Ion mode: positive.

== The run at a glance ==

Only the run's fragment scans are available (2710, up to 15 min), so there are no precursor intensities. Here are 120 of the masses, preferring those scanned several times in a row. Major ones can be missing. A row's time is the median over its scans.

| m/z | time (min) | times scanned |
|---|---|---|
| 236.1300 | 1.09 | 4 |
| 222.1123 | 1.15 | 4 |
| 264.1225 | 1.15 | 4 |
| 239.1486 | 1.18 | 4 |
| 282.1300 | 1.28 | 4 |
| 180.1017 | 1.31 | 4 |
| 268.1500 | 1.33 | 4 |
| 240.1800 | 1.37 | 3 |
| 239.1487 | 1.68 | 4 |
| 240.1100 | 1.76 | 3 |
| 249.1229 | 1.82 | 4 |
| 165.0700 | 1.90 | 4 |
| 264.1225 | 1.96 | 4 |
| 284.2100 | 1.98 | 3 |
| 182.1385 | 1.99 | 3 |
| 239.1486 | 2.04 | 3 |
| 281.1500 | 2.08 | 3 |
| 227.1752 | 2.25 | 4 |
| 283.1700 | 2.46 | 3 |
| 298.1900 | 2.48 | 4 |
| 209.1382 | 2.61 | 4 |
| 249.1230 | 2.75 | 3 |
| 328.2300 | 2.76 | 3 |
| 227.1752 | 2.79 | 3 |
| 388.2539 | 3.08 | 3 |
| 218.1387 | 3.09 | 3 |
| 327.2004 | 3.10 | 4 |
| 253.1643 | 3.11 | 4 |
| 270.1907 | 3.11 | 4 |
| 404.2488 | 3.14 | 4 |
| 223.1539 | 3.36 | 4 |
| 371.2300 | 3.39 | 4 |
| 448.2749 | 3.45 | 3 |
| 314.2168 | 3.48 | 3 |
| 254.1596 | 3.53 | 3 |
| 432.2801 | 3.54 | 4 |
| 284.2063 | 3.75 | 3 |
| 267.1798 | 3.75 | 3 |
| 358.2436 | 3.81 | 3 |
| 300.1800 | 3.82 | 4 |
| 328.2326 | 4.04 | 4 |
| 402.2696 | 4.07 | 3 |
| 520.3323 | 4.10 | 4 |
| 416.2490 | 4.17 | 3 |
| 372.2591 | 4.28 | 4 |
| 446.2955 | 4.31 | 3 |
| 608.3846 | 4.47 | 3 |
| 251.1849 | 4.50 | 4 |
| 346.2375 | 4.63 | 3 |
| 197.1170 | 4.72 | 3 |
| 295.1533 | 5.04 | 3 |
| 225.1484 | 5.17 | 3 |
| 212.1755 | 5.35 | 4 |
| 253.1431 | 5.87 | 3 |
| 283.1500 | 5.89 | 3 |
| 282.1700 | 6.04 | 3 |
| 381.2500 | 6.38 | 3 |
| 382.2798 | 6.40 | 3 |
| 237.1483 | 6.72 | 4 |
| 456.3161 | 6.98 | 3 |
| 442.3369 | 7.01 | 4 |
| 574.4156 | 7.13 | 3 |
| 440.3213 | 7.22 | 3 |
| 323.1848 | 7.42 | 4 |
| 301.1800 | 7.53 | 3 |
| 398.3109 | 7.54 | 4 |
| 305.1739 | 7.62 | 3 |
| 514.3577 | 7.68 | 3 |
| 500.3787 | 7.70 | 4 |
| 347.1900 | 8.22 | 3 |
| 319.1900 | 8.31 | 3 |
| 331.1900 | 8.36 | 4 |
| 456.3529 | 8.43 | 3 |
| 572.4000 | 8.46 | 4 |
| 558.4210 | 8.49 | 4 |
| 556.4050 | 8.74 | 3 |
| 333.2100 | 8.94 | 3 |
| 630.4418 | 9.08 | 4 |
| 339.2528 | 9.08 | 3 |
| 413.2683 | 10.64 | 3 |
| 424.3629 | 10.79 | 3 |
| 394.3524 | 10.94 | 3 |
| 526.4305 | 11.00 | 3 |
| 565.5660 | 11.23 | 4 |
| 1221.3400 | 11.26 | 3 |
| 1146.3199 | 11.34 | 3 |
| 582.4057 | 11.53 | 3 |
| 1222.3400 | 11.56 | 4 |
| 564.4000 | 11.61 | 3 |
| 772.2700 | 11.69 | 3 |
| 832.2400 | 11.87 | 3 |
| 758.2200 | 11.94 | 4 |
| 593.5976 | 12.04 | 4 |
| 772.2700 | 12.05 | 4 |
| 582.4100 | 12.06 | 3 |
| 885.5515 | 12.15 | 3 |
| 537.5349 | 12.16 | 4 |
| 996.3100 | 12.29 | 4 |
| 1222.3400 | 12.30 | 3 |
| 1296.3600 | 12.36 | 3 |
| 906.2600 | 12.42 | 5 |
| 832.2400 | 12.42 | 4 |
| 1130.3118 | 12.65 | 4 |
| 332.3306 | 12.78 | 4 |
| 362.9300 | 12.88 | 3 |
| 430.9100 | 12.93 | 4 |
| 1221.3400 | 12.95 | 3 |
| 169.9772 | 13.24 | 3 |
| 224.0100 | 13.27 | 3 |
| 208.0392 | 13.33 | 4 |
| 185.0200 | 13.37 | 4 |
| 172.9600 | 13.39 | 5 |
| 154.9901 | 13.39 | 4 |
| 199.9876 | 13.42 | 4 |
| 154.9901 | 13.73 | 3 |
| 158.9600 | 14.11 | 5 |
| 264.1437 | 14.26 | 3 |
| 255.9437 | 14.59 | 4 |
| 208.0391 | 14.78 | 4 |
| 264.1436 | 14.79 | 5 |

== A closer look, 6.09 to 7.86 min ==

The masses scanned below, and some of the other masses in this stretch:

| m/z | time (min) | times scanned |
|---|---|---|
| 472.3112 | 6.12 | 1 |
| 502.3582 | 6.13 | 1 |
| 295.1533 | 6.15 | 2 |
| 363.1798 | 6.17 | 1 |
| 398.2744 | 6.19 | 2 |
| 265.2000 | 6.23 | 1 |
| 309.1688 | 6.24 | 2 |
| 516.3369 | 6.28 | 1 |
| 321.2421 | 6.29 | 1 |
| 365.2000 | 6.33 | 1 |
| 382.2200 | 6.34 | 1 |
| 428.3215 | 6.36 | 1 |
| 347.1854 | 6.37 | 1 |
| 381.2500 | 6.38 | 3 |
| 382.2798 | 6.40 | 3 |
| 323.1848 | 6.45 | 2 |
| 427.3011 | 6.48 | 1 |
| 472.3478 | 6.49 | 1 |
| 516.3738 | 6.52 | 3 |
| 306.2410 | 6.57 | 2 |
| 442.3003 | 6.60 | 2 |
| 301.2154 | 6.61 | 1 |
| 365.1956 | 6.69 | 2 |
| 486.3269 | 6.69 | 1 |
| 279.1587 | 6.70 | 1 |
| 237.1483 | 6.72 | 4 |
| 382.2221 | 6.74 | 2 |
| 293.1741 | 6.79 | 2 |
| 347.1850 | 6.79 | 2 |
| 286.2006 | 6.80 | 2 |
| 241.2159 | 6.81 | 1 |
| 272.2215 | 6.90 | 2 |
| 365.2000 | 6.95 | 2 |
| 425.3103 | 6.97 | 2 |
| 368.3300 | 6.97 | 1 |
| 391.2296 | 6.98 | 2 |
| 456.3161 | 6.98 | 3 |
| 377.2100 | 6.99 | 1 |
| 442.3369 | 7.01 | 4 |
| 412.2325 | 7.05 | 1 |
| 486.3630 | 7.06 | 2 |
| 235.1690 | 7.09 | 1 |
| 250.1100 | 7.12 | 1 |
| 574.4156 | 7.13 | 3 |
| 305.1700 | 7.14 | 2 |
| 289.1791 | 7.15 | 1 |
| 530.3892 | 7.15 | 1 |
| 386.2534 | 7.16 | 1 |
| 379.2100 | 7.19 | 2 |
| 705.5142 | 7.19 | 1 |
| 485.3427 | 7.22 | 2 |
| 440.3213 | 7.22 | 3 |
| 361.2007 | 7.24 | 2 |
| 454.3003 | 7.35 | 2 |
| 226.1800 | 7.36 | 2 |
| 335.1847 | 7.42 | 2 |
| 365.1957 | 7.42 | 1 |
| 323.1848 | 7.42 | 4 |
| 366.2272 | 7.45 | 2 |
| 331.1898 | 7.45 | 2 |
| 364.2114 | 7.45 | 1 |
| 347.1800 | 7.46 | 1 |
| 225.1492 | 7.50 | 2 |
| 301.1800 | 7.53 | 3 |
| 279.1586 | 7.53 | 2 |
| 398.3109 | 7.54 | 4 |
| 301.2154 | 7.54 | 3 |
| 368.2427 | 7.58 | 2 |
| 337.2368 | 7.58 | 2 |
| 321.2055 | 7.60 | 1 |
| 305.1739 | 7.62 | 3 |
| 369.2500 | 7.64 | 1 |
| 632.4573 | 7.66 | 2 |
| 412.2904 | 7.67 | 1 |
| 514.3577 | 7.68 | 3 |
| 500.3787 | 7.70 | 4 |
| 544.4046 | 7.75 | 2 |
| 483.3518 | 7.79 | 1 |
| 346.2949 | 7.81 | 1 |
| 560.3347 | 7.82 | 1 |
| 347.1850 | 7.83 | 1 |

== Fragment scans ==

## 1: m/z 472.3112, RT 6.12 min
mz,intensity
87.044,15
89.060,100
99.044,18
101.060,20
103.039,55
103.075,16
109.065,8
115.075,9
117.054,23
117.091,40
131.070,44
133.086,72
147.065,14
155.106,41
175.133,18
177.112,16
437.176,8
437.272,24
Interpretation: Likely formula C21H42O10 ([M+NH4]+, ion C21H46NO10+). Estimated probability 0.97.
Ranked candidates for C21H42O10 [M+NH4]+:
0.28 C=CCOCCOCCOCCOCCOCCOCCOCCOCCOCCO
0.06 CCCCOC(=O)CCOCCOCCOCCOCCOCCOCCOCCO
0.66 other
Annotated peaks:
m/z 177.112 C8H17O4+
m/z 175.133 C9H19O3+
m/z 155.106 C9H15O2+
m/z 147.065 C6H11O4+
m/z 131.070 C6H11O3+
m/z 117.091 C6H13O2+
m/z 117.054 C5H9O3+
m/z 115.075 C6H11O2+
m/z 109.065 C7H9O+
m/z 103.075 C5H11O2+
m/z 103.039 C4H7O3+
m/z 101.060 C5H9O2+
m/z 99.044 C5H7O2+
m/z 89.060 C4H9O2+
m/z 87.044 C4H7O2+

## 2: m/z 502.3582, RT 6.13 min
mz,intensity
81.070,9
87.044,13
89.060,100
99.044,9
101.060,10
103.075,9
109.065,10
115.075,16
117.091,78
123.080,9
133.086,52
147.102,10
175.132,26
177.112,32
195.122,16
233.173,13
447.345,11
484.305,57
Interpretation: Likely formula C23H48O10 ([M+NH4]+, ion C23H52NO10+). Estimated probability 0.97. Class: Organooxygen compounds.
Ranked candidates for C23H48O10 [M+NH4]+:
0.13 CC(CO)OCC(C)OCC(C)OCC(C)OCC(C)OCCOCCOCCOCCO (in silico)
0.87 other
Annotated peaks:
m/z 233.173 C12H25O4+
m/z 195.122 C8H19O5+
m/z 177.112 C8H17O4+
m/z 175.132 C9H19O3+
m/z 147.102 C7H15O3+
m/z 123.080 C8H11O+
m/z 117.091 C6H13O2+
m/z 115.075 C6H11O2+
m/z 109.065 C7H9O+
m/z 103.075 C5H11O2+
m/z 101.060 C5H9O2+
m/z 99.044 C5H7O2+
m/z 89.060 C4H9O2+
m/z 87.044 C4H7O2+
m/z 81.070 C6H9+

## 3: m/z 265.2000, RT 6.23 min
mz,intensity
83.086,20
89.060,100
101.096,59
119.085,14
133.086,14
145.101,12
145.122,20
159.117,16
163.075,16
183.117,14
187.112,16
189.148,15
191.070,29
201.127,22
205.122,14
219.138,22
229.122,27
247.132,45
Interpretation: Likely formula C13H28O5 ([M+H]+, ion C13H29O5+). Estimated probability 0.98. Class: Organooxygen compounds.
Annotated peaks:
m/z 189.148 C10H21O3+
m/z 145.122 C8H17O2+
m/z 119.085 C9H11+
m/z 101.096 C6H13O+
m/z 89.060 C4H9O2+
m/z 83.086 C6H11+

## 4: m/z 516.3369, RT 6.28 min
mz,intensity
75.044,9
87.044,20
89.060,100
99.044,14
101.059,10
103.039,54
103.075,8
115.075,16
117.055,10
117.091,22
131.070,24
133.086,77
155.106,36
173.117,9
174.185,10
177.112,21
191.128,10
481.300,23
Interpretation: Likely formula C23H46O11 ([M+NH4]+, ion C23H50NO11+). Estimated probability 0.97.
Ranked candidates for C23H46O11 [M+NH4]+:
0.22 C=CCOCCOCCOCCOCCOCCOCCOCCOCCOCCOCCO
0.78 other
Annotated peaks:
m/z 481.300 C23H45O10+
m/z 191.128 C9H19O4+
m/z 177.112 C8H17O4+
m/z 174.185 C10H24NO+
m/z 173.117 C9H17O3+
m/z 155.106 C9H15O2+
m/z 131.070 C6H11O3+
m/z 117.091 C6H13O2+
m/z 117.055 C5H9O3+
m/z 115.075 C6H11O2+
m/z 103.075 C5H11O2+
m/z 103.039 C4H7O3+
m/z 101.059 C5H9O2+
m/z 99.044 C5H7O2+
m/z 89.060 C4H9O2+
m/z 87.044 C4H7O2+
m/z 75.044 C3H7O2+

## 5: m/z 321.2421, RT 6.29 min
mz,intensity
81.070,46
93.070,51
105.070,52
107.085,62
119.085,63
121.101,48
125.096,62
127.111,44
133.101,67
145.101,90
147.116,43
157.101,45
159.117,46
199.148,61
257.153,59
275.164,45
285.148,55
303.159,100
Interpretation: Likely formula C20H32O3 ([M+H]+, ion C20H33O3+). Estimated probability 0.86.
Annotated peaks:
m/z 157.101 C12H13+
m/z 147.116 C11H15+
m/z 127.111 C8H15O+
m/z 125.096 C8H13O+
m/z 119.085 C9H11+
m/z 107.085 C8H11+
m/z 105.070 C8H9+
m/z 93.070 C7H9+
m/z 81.070 C6H9+

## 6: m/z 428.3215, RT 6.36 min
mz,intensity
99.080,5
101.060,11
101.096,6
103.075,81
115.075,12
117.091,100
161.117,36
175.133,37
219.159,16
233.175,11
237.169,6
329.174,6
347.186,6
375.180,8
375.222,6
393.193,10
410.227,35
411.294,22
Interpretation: Likely formula C20H42O8 ([M+NH4]+, ion C20H46NO8+). Estimated probability 0.99.
Annotated peaks:
m/z 411.294 C20H43O8+
m/z 237.169 C11H25O5+
m/z 233.175 C12H25O4+
m/z 219.159 C11H23O4+
m/z 175.133 C9H19O3+
m/z 161.117 C8H17O3+
m/z 117.091 C6H13O2+
m/z 115.075 C6H11O2+
m/z 103.075 C5H11O2+
m/z 101.096 C6H13O+
m/z 101.060 C5H9O2+
m/z 99.080 C6H11O+

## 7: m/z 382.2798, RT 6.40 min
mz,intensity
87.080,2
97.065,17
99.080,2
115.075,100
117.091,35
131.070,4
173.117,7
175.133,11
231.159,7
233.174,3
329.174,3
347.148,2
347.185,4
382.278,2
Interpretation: Likely formula C18H36O7 ([M+NH4]+, ion C18H40NO7+). Estimated probability 0.99.
Ranked candidates for C18H36O7 [M+NH4]+:
0.07 CC(O)COC(C)COC(C)COC(C)COC(C)COCC1CO1 (in silico)
0.04 CC(O)COC(C)COCC(C)OCC(C)OCC1COC(C)(C)O1
0.03 CC(=O)COCC(C)OCC(C)OCC(C)OCC(C)OCC(C)O (in silico)
0.86 other
Annotated peaks:
m/z 382.278 C18H40NO7+ (precursor)
m/z 175.133 C9H19O3+
m/z 173.117 C9H17O3+
m/z 117.091 C6H13O2+
m/z 115.075 C6H11O2+
m/z 97.065 C6H9O+

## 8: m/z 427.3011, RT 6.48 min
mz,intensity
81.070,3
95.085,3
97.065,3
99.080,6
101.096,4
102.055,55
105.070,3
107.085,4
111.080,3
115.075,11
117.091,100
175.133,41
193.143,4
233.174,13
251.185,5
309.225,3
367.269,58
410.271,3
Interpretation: Small ions: 117.091 C6H13O2+, 115.075 C6H11O2+, 102.055 C4H8NO2+, 99.080 C6H11O+. Candidate ion formulas, none certain: C19H43N2O8+ 0.19. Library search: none.

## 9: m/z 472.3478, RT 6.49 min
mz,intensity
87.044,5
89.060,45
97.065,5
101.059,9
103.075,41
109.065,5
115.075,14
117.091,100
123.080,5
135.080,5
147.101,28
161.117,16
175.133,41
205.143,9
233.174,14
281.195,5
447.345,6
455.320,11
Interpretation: Likely formula C22H46O9 ([M+NH4]+, ion C22H50NO9+). Estimated probability 0.97.
Ranked candidates for C22H46O9 [M+NH4]+:
0.09 OCCCOCCCOCCCOCCCOCCCOCCCOCCOCCO (in silico)
0.03 CC(CO)OCC(C)OCC(C)OCC(C)OCC(C)OCC(C)OCCOCCO (in silico)
0.88 other
Annotated peaks:
m/z 455.320 C22H47O9+
m/z 281.195 C13H29O6+
m/z 233.174 C12H25O4+
m/z 205.143 C10H21O4+
m/z 175.133 C9H19O3+
m/z 161.117 C8H17O3+
m/z 147.101 C7H15O3+
m/z 135.080 C9H11O+
m/z 123.080 C8H11O+
m/z 117.091 C6H13O2+
m/z 115.075 C6H11O2+
m/z 109.065 C7H9O+
m/z 103.075 C5H11O2+
m/z 101.059 C5H9O2+
m/z 97.065 C6H9O+
m/z 89.060 C4H9O2+
m/z 87.044 C4H7O2+

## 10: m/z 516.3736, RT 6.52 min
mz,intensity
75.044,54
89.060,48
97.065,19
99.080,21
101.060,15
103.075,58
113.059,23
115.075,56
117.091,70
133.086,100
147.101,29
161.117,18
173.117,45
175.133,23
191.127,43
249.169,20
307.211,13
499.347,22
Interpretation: Likely formula C24H50O10 ([M+NH4]+, ion C24H54NO10+). Estimated probability 0.95.
Annotated peaks:
m/z 499.347 C24H51O10+
m/z 249.169 C12H25O5+
m/z 191.127 C9H19O4+
m/z 175.133 C9H19O3+
m/z 173.117 C9H17O3+
m/z 161.117 C8H17O3+
m/z 147.101 C7H15O3+
m/z 117.091 C6H13O2+
m/z 115.075 C6H11O2+
m/z 113.059 C6H9O2+
m/z 103.075 C5H11O2+
m/z 101.060 C5H9O2+
m/z 99.080 C6H11O+
m/z 97.065 C6H9O+
m/z 89.060 C4H9O2+
m/z 75.044 C3H7O2+

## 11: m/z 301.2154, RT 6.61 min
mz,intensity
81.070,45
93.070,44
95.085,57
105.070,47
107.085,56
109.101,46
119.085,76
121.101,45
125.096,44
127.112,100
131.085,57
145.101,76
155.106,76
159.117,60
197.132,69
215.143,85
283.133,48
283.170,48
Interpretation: The ion is C20H29O2+. Estimated probability 0.99.
Annotated peaks:
m/z 215.143 C15H19O+
m/z 197.132 C15H17+
m/z 155.106 C9H15O2+
m/z 131.085 C10H11+
m/z 127.112 C8H15O+
m/z 125.096 C8H13O+
m/z 119.085 C9H11+
m/z 109.101 C8H13+
m/z 107.085 C8H11+
m/z 105.070 C8H9+
m/z 95.085 C7H11+
m/z 93.070 C7H9+
m/z 81.070 C6H9+

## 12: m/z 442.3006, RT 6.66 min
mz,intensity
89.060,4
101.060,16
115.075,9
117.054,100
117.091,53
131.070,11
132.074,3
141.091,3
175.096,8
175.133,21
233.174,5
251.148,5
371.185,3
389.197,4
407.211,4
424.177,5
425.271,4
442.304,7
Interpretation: Likely formula C20H40O9 ([M+NH4]+, ion C20H44NO9+). Estimated probability 0.96.
Annotated peaks:
m/z 442.304 C20H44NO9+ (precursor)
m/z 251.148 C11H23O6+
m/z 233.174 C12H25O4+
m/z 175.133 C9H19O3+
m/z 175.096 C8H15O4+
m/z 131.070 C6H11O3+
m/z 117.091 C6H13O2+
m/z 117.054 C5H9O3+
m/z 115.075 C6H11O2+
m/z 101.060 C5H9O2+
m/z 89.060 C4H9O2+

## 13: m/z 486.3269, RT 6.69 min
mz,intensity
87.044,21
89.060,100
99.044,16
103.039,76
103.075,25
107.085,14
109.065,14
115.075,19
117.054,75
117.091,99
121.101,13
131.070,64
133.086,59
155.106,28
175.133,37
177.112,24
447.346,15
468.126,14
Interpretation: Likely formula C22H44O10 ([M+NH4]+, ion C22H48NO10+). Estimated probability 0.94.
Ranked candidates for C22H44O10 [M+NH4]+:
0.07 CCOC(=O)CCOCCOCCOCCOCCOCCOCCOCCOC(C)C
0.04 COCCOCCOCCOCCOCCOCCOCCOCCC(=O)OC(C)(C)C
0.89 other
Annotated peaks:
m/z 177.112 C8H17O4+
m/z 175.133 C9H19O3+
m/z 155.106 C9H15O2+
m/z 131.070 C6H11O3+
m/z 117.091 C6H13O2+
m/z 117.054 C5H9O3+
m/z 115.075 C6H11O2+
m/z 109.065 C7H9O+
m/z 107.085 C8H11+
m/z 103.075 C5H11O2+
m/z 103.039 C4H7O3+
m/z 99.044 C5H7O2+
m/z 89.060 C4H9O2+
m/z 87.044 C4H7O2+

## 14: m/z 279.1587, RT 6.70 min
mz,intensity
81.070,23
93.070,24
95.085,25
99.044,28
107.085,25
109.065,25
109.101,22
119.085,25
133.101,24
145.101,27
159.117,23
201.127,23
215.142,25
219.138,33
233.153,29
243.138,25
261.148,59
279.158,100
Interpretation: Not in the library, but it fragments like Rupestonic acid (C=C(C(=O)O)C1CCC(C)C2CC(=O)C(C)=C2C1) offset by +30.0106 = +CH2O. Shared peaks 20, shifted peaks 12. Ion C16H23O4+, neutral C16H22O4. The link is tentative.
Annotated peaks:
m/z 279.158 C16H23O4+ (precursor)
m/z 261.148 C16H21O3+
m/z 243.138 C16H19O2+
m/z 233.153 C15H21O2+
m/z 219.138 C14H19O2+
m/z 215.142 C15H19O+
m/z 201.127 C14H17O+
m/z 119.085 C9H11+
m/z 109.065 C7H9O+
m/z 107.085 C8H11+
m/z 99.044 C5H7O2+
m/z 95.085 C7H11+
m/z 93.070 C7H9+
m/z 81.070 C6H9+

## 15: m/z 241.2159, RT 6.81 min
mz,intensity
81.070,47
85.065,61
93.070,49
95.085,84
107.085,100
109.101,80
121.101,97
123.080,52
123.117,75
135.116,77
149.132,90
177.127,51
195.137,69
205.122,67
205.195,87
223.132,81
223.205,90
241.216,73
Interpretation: Likely formula C15H28O2 ([M+H]+, ion C15H29O2+). Estimated probability 0.95.
Annotated peaks:
m/z 241.216 C15H29O2+ (precursor)
m/z 223.205 C15H27O+
m/z 205.195 C15H25+
m/z 123.117 C9H15+
m/z 123.080 C8H11O+
m/z 109.101 C8H13+
m/z 107.085 C8H11+
m/z 95.085 C7H11+
m/z 93.070 C7H9+
m/z 85.065 C5H9O+
m/z 81.070 C6H9+

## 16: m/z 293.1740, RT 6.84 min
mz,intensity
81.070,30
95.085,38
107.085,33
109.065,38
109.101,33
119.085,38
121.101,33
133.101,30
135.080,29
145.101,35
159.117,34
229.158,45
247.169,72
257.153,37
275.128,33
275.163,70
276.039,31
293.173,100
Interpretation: Level 3: related to the [M+H]+ ion of parthenolide, C=C1C(=O)OC2C1CCC(C)=CCCC1(C)OC21, with +C2H4O (+44.0262 Da). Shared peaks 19, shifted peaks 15. Likely C17H24O4, observed as [M+H]+. Treat the relationship as a lead only.
Annotated peaks:
m/z 293.173 C17H25O4+ (precursor)
m/z 275.163 C17H23O3+
m/z 257.153 C17H21O2+
m/z 247.169 C16H23O2+
m/z 229.158 C16H21O+
m/z 135.080 C9H11O+
m/z 119.085 C9H11+
m/z 109.101 C8H13+
m/z 109.065 C7H9O+
m/z 107.085 C8H11+
m/z 95.085 C7H11+
m/z 81.070 C6H9+

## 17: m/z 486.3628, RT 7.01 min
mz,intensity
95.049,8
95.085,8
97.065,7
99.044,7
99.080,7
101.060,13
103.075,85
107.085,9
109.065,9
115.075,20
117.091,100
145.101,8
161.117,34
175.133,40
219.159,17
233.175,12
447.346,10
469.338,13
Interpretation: Likely formula C23H48O9 ([M+NH4]+, ion C23H52NO9+). Estimated probability 0.98.
Ranked candidates for C23H48O9 [M+NH4]+:
0.06 CC(O)COC(C)COC(C)COC(C)COC(C)COC(C)COC(C)COCCO (in silico)
0.05 CC(CO)OCC(C)OCC(C)OCC(C)OCC(C)OCC(C)OCC(C)OCCO (in silico)
0.89 other
Annotated peaks:
m/z 469.338 C23H49O9+
m/z 233.175 C12H25O4+
m/z 219.159 C11H23O4+
m/z 175.133 C9H19O3+
m/z 161.117 C8H17O3+
m/z 117.091 C6H13O2+
m/z 115.075 C6H11O2+
m/z 109.065 C7H9O+
m/z 107.085 C8H11+
m/z 103.075 C5H11O2+
m/z 101.060 C5H9O2+
m/z 99.080 C6H11O+
m/z 99.044 C5H7O2+
m/z 97.065 C6H9O+
m/z 95.085 C7H11+
m/z 95.049 C6H7O+

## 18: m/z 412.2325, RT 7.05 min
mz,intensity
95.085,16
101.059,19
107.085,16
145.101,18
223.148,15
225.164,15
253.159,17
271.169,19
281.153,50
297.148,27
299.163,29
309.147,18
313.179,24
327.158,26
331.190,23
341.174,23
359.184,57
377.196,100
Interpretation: Likely formula C21H30O7 ([M+NH4]+, ion C21H34NO7+). Estimated probability 0.99.
Annotated peaks:
m/z 377.196 C21H29O6+
m/z 359.184 C21H27O5+
m/z 341.174 C21H25O4+
m/z 331.190 C20H27O4+
m/z 327.158 C20H23O4+
m/z 313.179 C20H25O3+
m/z 309.147 C20H21O3+
m/z 299.163 C19H23O3+
m/z 297.148 C19H21O3+
m/z 281.153 C19H21O2+
m/z 271.169 C18H23O2+
m/z 253.159 C18H21O+
m/z 225.164 C17H21+
m/z 223.148 C17H19+
m/z 107.085 C8H11+
m/z 101.059 C5H9O2+
m/z 95.085 C7H11+

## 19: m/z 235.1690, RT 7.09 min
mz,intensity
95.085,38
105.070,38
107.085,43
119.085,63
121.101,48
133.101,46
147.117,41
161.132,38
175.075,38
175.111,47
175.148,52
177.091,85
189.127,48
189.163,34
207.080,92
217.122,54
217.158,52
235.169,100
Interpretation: The ion is C15H23O2+. Estimated probability 1.00.
Annotated peaks:
m/z 235.169 C15H23O2+ (precursor)
m/z 217.158 C15H21O+
m/z 189.163 C14H21+
m/z 189.127 C13H17O+
m/z 177.091 C11H13O2+
m/z 175.148 C13H19+
m/z 175.111 C12H15O+
m/z 161.132 C12H17+
m/z 147.117 C11H15+
m/z 119.085 C9H11+
m/z 107.085 C8H11+
m/z 105.070 C8H9+
m/z 95.085 C7H11+

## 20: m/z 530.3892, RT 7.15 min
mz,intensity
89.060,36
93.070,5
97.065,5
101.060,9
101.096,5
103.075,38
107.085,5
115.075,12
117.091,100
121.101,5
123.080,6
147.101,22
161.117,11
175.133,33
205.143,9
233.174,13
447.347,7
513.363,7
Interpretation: Likely formula C25H52O10 ([M+NH4]+, ion C25H56NO10+). Estimated probability 0.93. Class: Organooxygen compounds.
Annotated peaks:
m/z 513.363 C25H53O10+
m/z 233.174 C12H25O4+
m/z 205.143 C10H21O4+
m/z 175.133 C9H19O3+
m/z 161.117 C8H17O3+
m/z 147.101 C7H15O3+
m/z 123.080 C8H11O+
m/z 117.091 C6H13O2+
m/z 115.075 C6H11O2+
m/z 107.085 C8H11+
m/z 103.075 C5H11O2+
m/z 101.096 C6H13O+
m/z 101.060 C5H9O2+
m/z 97.065 C6H9O+
m/z 93.070 C7H9+
m/z 89.060 C4H9O2+

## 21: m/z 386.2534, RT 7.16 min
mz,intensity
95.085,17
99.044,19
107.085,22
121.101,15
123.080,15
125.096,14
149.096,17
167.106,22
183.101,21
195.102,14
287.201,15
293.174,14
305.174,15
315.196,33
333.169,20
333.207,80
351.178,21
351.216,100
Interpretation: Tentative composition C20H36NO6+. Estimated probability 0.85.
Annotated peaks:
m/z 351.216 C20H31O5+
m/z 315.196 C20H27O3+
m/z 305.174 C18H25O4+
m/z 293.174 C17H25O4+
m/z 287.201 C19H27O2+
m/z 195.102 C11H15O3+
m/z 183.101 C10H15O3+
m/z 167.106 C10H15O2+
m/z 149.096 C10H13O+
m/z 125.096 C8H13O+
m/z 123.080 C8H11O+
m/z 107.085 C8H11+
m/z 99.044 C5H7O2+
m/z 95.085 C7H11+

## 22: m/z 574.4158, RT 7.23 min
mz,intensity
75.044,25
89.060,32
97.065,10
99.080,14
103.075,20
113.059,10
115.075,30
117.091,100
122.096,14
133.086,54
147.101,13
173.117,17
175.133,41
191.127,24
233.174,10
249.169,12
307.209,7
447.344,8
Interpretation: Likely formula C27H56O11 ([M+NH4]+, ion C27H60NO11+). Estimated probability 0.96.
Ranked candidates for C27H56O11 [M+NH4]+:
0.10 CC(CO)OCC(C)OCC(C)OCC(C)OCC(C)OCC(C)OCC(C)OCCOCCOCCO (in silico)
0.90 other
Annotated peaks:
m/z 249.169 C12H25O5+
m/z 233.174 C12H25O4+
m/z 191.127 C9H19O4+
m/z 175.133 C9H19O3+
m/z 173.117 C9H17O3+
m/z 147.101 C7H15O3+
m/z 117.091 C6H13O2+
m/z 115.075 C6H11O2+
m/z 113.059 C6H9O2+
m/z 103.075 C5H11O2+
m/z 99.080 C6H11O+
m/z 97.065 C6H9O+
m/z 89.060 C4H9O2+
m/z 75.044 C3H7O2+

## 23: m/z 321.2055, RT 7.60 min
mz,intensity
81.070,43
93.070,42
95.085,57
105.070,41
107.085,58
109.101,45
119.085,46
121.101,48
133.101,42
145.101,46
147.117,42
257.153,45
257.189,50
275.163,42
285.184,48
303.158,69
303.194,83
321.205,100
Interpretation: Likely formula C19H28O4 ([M+H]+, ion C19H29O4+). Estimated probability 0.74.
Annotated peaks:
m/z 321.205 C19H29O4+ (precursor)
m/z 303.194 C19H27O3+
m/z 285.184 C19H25O2+
m/z 275.163 C17H23O3+
m/z 257.189 C18H25O+
m/z 257.153 C17H21O2+
m/z 147.117 C11H15+
m/z 119.085 C9H11+
m/z 109.101 C8H13+
m/z 107.085 C8H11+
m/z 105.070 C8H9+
m/z 95.085 C7H11+
m/z 93.070 C7H9+
m/z 81.070 C6H9+

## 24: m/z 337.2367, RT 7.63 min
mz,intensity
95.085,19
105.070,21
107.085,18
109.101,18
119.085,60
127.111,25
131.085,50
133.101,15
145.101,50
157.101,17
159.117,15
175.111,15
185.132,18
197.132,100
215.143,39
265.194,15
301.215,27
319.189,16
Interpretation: Likely formula C20H32O4 ([M+H]+, ion C20H33O4+). Estimated probability 0.88.
Annotated peaks:
m/z 301.215 C20H29O2+
m/z 265.194 C20H25+
m/z 185.132 C14H17+
m/z 175.111 C12H15O+
m/z 157.101 C12H13+
m/z 131.085 C10H11+
m/z 127.111 C8H15O+
m/z 119.085 C9H11+
m/z 109.101 C8H13+
m/z 107.085 C8H11+
m/z 105.070 C8H9+
m/z 95.085 C7H11+

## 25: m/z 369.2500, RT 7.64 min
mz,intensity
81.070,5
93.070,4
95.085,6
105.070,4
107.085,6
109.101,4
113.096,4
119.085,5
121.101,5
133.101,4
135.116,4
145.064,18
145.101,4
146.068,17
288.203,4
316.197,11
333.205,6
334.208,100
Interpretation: Small ions: 107.085 C8H11+, 95.085 C7H11+. No confident formula. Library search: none.

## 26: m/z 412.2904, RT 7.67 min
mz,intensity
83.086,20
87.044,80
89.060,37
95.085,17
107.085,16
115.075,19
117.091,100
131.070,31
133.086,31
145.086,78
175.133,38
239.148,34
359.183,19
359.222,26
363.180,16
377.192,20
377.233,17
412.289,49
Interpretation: Likely formula C19H38O8 ([M+NH4]+, ion C19H42NO8+). A better scan would help confirm this. Estimated probability 0.74.
Annotated peaks:
m/z 412.289 C19H42NO8+ (precursor)
m/z 239.148 C10H23O6+
m/z 175.133 C9H19O3+
m/z 131.070 C6H11O3+
m/z 117.091 C6H13O2+
m/z 115.075 C6H11O2+
m/z 107.085 C8H11+
m/z 95.085 C7H11+
m/z 89.060 C4H9O2+
m/z 87.044 C4H7O2+
m/z 83.086 C6H11+

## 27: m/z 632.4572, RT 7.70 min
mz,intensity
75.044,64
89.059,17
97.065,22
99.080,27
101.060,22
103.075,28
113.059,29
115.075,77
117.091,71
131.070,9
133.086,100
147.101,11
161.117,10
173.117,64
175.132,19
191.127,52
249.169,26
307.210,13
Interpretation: [M+NH4]+ of C30H62O12; a weak lead is CC(O)COC(C)COC(C)COC(COCC(C)OCC(C)OC(C)CO)COCC(C)OCC(C)OC(C)CO or something close to it. Estimated probability 0.50.
Annotated peaks:
m/z 307.210 C15H31O6+
m/z 249.169 C12H25O5+
m/z 191.127 C9H19O4+
m/z 175.132 C9H19O3+
m/z 173.117 C9H17O3+
m/z 161.117 C8H17O3+
m/z 147.101 C7H15O3+
m/z 131.070 C6H11O3+
m/z 117.091 C6H13O2+
m/z 115.075 C6H11O2+
m/z 113.059 C6H9O2+
m/z 103.075 C5H11O2+
m/z 101.060 C5H9O2+
m/z 99.080 C6H11O+
m/z 97.065 C6H9O+
m/z 89.059 C4H9O2+
m/z 75.044 C3H7O2+

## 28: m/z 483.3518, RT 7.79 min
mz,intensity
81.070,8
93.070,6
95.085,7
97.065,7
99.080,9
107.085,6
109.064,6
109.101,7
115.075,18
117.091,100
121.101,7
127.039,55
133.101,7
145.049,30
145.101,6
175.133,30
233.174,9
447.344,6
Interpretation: Likely PPG (8), CC(O)COC(C)COC(C)COC(C)COC(C)COC(C)COC(C)COC(C)CO or a close isomer (C24H50O9, [M+H]+). Estimated probability 0.86. Class: Organooxygen compounds.
Ranked candidates for C24H50O9 [M+H]+:
0.31 PPG (8), CC(O)COC(C)COC(C)COC(C)COC(C)COC(C)COC(C)COC(C)CO
0.06 CC(O)COC(C)COC(C)COC(C)COCC(C)OCC(C)OCC(C)OCC(C)O
0.63 other
Annotated peaks:
m/z 233.174 C12H25O4+
m/z 175.133 C9H19O3+
m/z 145.049 C6H9O4+
m/z 127.039 C6H7O3+
m/z 117.091 C6H13O2+
m/z 115.075 C6H11O2+
m/z 109.101 C8H13+
m/z 109.064 C7H9O+
m/z 107.085 C8H11+
m/z 99.080 C6H11O+
m/z 97.065 C6H9O+
m/z 95.085 C7H11+
m/z 93.070 C7H9+
m/z 81.070 C6H9+

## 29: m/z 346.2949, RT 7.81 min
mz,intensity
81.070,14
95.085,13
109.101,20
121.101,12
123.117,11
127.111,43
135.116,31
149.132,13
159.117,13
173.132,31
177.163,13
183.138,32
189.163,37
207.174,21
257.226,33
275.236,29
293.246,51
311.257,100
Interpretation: Mass differences fit H2O + NH3 to 311.257. Candidate ion formulas, none certain: C19H40NO4+ 0.88. The first would be C19H36O4 as [M+NH4]+. Under C19H40NO4+: fragment formulas: 311.257 C19H35O3+, 293.246 C19H33O2+, 275.236 C19H31O+, 257.226 C19H29+, 189.163 C14H21+, 183.138 C11H19O2+, 177.163 C13H21+, 173.132 C13H17+, 149.132 C11H17+, 135.116 C10H15+, 127.111 C8H15O+, 123.117 C9H15+, 109.101 C8H13+, 95.085 C7H11+, 81.070 C6H9+. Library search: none.

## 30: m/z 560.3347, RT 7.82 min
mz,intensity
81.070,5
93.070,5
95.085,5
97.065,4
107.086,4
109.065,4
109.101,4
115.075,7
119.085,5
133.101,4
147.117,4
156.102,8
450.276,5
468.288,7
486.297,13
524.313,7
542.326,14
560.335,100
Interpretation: Mass differences fit 2 H2O to 524.313. Small ions: 156.102 C8H14NO2+, 147.117 C11H15+, 119.085 C9H11+, 115.075 C6H11O2+, 109.101 C8H13+, 109.065 C7H9O+, 107.086 C8H11+, 97.065 C6H9O+, 95.085 C7H11+, 93.070 C7H9+, 81.070 C6H9+. No confident formula. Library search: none.

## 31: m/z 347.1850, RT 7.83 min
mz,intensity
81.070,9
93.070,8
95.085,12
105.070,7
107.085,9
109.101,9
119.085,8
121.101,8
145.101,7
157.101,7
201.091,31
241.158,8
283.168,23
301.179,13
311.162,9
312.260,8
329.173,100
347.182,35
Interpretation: The ion is C20H27O5+. A better scan would help confirm this. Estimated probability 0.98.
Annotated peaks:
m/z 347.182 C20H27O5+ (precursor)
m/z 329.173 C20H25O4+
m/z 301.179 C19H25O3+
m/z 283.168 C19H23O2+
m/z 241.158 C17H21O+
m/z 201.091 C13H13O2+
m/z 157.101 C12H13+
m/z 119.085 C9H11+
m/z 109.101 C8H13+
m/z 107.085 C8H11+
m/z 105.070 C8H9+
m/z 95.085 C7H11+
m/z 93.070 C7H9+
m/z 81.070 C6H9+

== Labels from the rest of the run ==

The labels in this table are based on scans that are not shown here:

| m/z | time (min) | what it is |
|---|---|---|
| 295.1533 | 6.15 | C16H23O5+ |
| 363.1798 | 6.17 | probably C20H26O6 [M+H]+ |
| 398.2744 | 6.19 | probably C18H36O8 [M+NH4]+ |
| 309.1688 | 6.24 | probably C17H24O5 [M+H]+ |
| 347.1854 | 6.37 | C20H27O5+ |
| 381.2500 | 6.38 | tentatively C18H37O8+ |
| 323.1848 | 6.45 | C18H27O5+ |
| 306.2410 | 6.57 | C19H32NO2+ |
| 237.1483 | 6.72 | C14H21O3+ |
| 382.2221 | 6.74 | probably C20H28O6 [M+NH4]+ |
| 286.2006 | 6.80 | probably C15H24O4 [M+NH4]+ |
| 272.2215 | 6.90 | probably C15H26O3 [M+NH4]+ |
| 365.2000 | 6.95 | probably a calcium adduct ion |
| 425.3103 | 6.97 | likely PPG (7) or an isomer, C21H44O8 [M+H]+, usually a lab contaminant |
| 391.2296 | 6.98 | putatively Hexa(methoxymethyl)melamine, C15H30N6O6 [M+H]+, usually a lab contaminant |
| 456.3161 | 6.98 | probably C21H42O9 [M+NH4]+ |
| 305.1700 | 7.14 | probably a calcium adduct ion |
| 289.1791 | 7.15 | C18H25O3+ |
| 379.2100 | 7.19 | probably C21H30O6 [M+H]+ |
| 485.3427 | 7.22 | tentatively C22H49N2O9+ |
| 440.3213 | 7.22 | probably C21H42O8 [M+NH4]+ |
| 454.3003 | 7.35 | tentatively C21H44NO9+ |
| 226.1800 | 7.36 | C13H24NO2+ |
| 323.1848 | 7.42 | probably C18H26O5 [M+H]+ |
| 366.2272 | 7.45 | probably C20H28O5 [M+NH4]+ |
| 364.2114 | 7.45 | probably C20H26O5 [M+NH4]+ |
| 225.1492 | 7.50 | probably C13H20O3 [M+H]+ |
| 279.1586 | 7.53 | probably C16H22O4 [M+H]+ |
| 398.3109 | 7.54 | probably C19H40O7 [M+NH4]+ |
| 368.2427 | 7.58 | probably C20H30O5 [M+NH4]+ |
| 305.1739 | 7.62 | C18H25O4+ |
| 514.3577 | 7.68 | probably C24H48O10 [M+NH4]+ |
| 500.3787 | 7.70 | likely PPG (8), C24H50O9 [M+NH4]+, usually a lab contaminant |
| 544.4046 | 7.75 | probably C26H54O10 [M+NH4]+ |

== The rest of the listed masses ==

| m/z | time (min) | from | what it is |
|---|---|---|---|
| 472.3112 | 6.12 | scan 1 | probably C21H42O10 [M+NH4]+, in a PEG-type series, so probably a contaminant |
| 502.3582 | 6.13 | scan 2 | probably C23H48O10 [M+NH4]+, in a PEG-type series, so probably a contaminant |
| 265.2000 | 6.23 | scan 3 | probably C13H28O5 [M+H]+ |
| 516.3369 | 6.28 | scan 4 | probably C23H46O11 [M+NH4]+, in a PEG-type series, so probably a contaminant |
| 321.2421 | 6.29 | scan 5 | probably C20H32O3 [M+H]+ |
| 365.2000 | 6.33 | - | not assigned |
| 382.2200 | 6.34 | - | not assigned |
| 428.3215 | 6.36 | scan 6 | probably C20H42O8 [M+NH4]+ |
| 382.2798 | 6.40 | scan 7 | probably C18H36O7 [M+NH4]+ |
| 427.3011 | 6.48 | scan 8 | not assigned |
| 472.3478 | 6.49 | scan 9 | probably C22H46O9 [M+NH4]+ |
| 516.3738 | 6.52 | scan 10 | probably C24H50O10 [M+NH4]+ |
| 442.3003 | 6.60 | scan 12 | probably C20H40O9 [M+NH4]+ |
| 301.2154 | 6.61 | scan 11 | C20H29O2+ |
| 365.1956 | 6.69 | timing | probably [M+H]+ of the molecule that gives 382.2221 (C20H28O6) |
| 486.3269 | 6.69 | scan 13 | probably C22H44O10 [M+NH4]+ |
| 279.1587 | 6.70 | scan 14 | C16H23O4+ |
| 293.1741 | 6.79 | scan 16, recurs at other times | probably C17H24O4 [M+H]+ (perhaps background, or a peak's tail) |
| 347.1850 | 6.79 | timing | probably [M+H-H2O]+ of the molecule that gives 382.2221 (C20H28O6) |
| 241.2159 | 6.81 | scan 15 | probably C15H28O2 [M+H]+ |
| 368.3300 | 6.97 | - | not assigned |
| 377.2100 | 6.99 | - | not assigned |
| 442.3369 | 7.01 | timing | probably [M+NH4]+ of the molecule that gives 425.3103 (likely PPG (7) or an isomer), usually a lab contaminant |
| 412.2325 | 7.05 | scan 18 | probably C21H30O7 [M+NH4]+ |
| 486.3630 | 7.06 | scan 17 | probably C23H48O9 [M+NH4]+ |
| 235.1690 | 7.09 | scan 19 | C15H23O2+ |
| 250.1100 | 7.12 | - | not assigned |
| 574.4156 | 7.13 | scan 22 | probably C27H56O11 [M+NH4]+ |
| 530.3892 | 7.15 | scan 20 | probably C25H52O10 [M+NH4]+ |
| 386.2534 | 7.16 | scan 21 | tentatively C20H36NO6+ |
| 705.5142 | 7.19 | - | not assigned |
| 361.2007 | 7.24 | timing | probably [M+H-H2O]+ of the molecule that gives 379.2100 (C21H30O6) |
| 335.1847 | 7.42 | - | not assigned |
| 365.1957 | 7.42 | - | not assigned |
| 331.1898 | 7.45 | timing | probably [M+H-H2O]+ of the molecule that gives 366.2272 (C20H28O5) |
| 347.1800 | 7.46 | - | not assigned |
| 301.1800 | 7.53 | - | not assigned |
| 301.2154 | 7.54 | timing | probably [M+H-2H2O]+ of the molecule that gives 337.2368 (C20H32O4) |
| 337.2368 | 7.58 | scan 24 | probably C20H32O4 [M+H]+ |
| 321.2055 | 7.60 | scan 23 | probably C19H28O4 [M+H]+ |
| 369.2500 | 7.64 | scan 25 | not assigned |
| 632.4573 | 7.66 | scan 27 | tentatively CC(O)COC(C)COC(C)COC(COCC(C)OCC(C)OC(C)CO)COCC(C)OCC(C)OC(C)CO or an isomer, C30H62O12 [M+NH4]+, usually a lab contaminant |
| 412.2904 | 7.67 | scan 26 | probably C19H38O8 [M+NH4]+ |
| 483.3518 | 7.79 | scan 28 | likely PPG (8) or an isomer, C24H50O9 [M+H]+, usually a lab contaminant |
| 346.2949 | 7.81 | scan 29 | not assigned |
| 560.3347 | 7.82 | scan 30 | not assigned |
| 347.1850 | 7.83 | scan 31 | probably C20H27O5+ |

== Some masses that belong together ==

- At 6.74 min, 3 masses probably come from one molecule, C20H28O6: 382.2221 [M+NH4]+, 365.1956 [M+H]+ and 347.1850 [M+H-H2O]+.
- At 6.97 min, 2 masses probably come from one molecule, likely PPG (7) or an isomer (C21H44O8), usually a lab contaminant: 425.3103 [M+H]+ and 442.3369 [M+NH4]+.
- At 7.19 min, 2 masses probably come from one molecule, C21H30O6: 379.2100 [M+H]+ and 361.2007 [M+H-H2O]+.
- At 7.45 min, 2 masses probably come from one molecule, C20H28O5: 366.2272 [M+NH4]+ and 331.1898 [M+H-H2O]+.
- At 7.58 min, 2 masses probably come from one molecule, C20H32O4: 337.2368 [M+H]+ and 301.2154 [M+H-2H2O]+.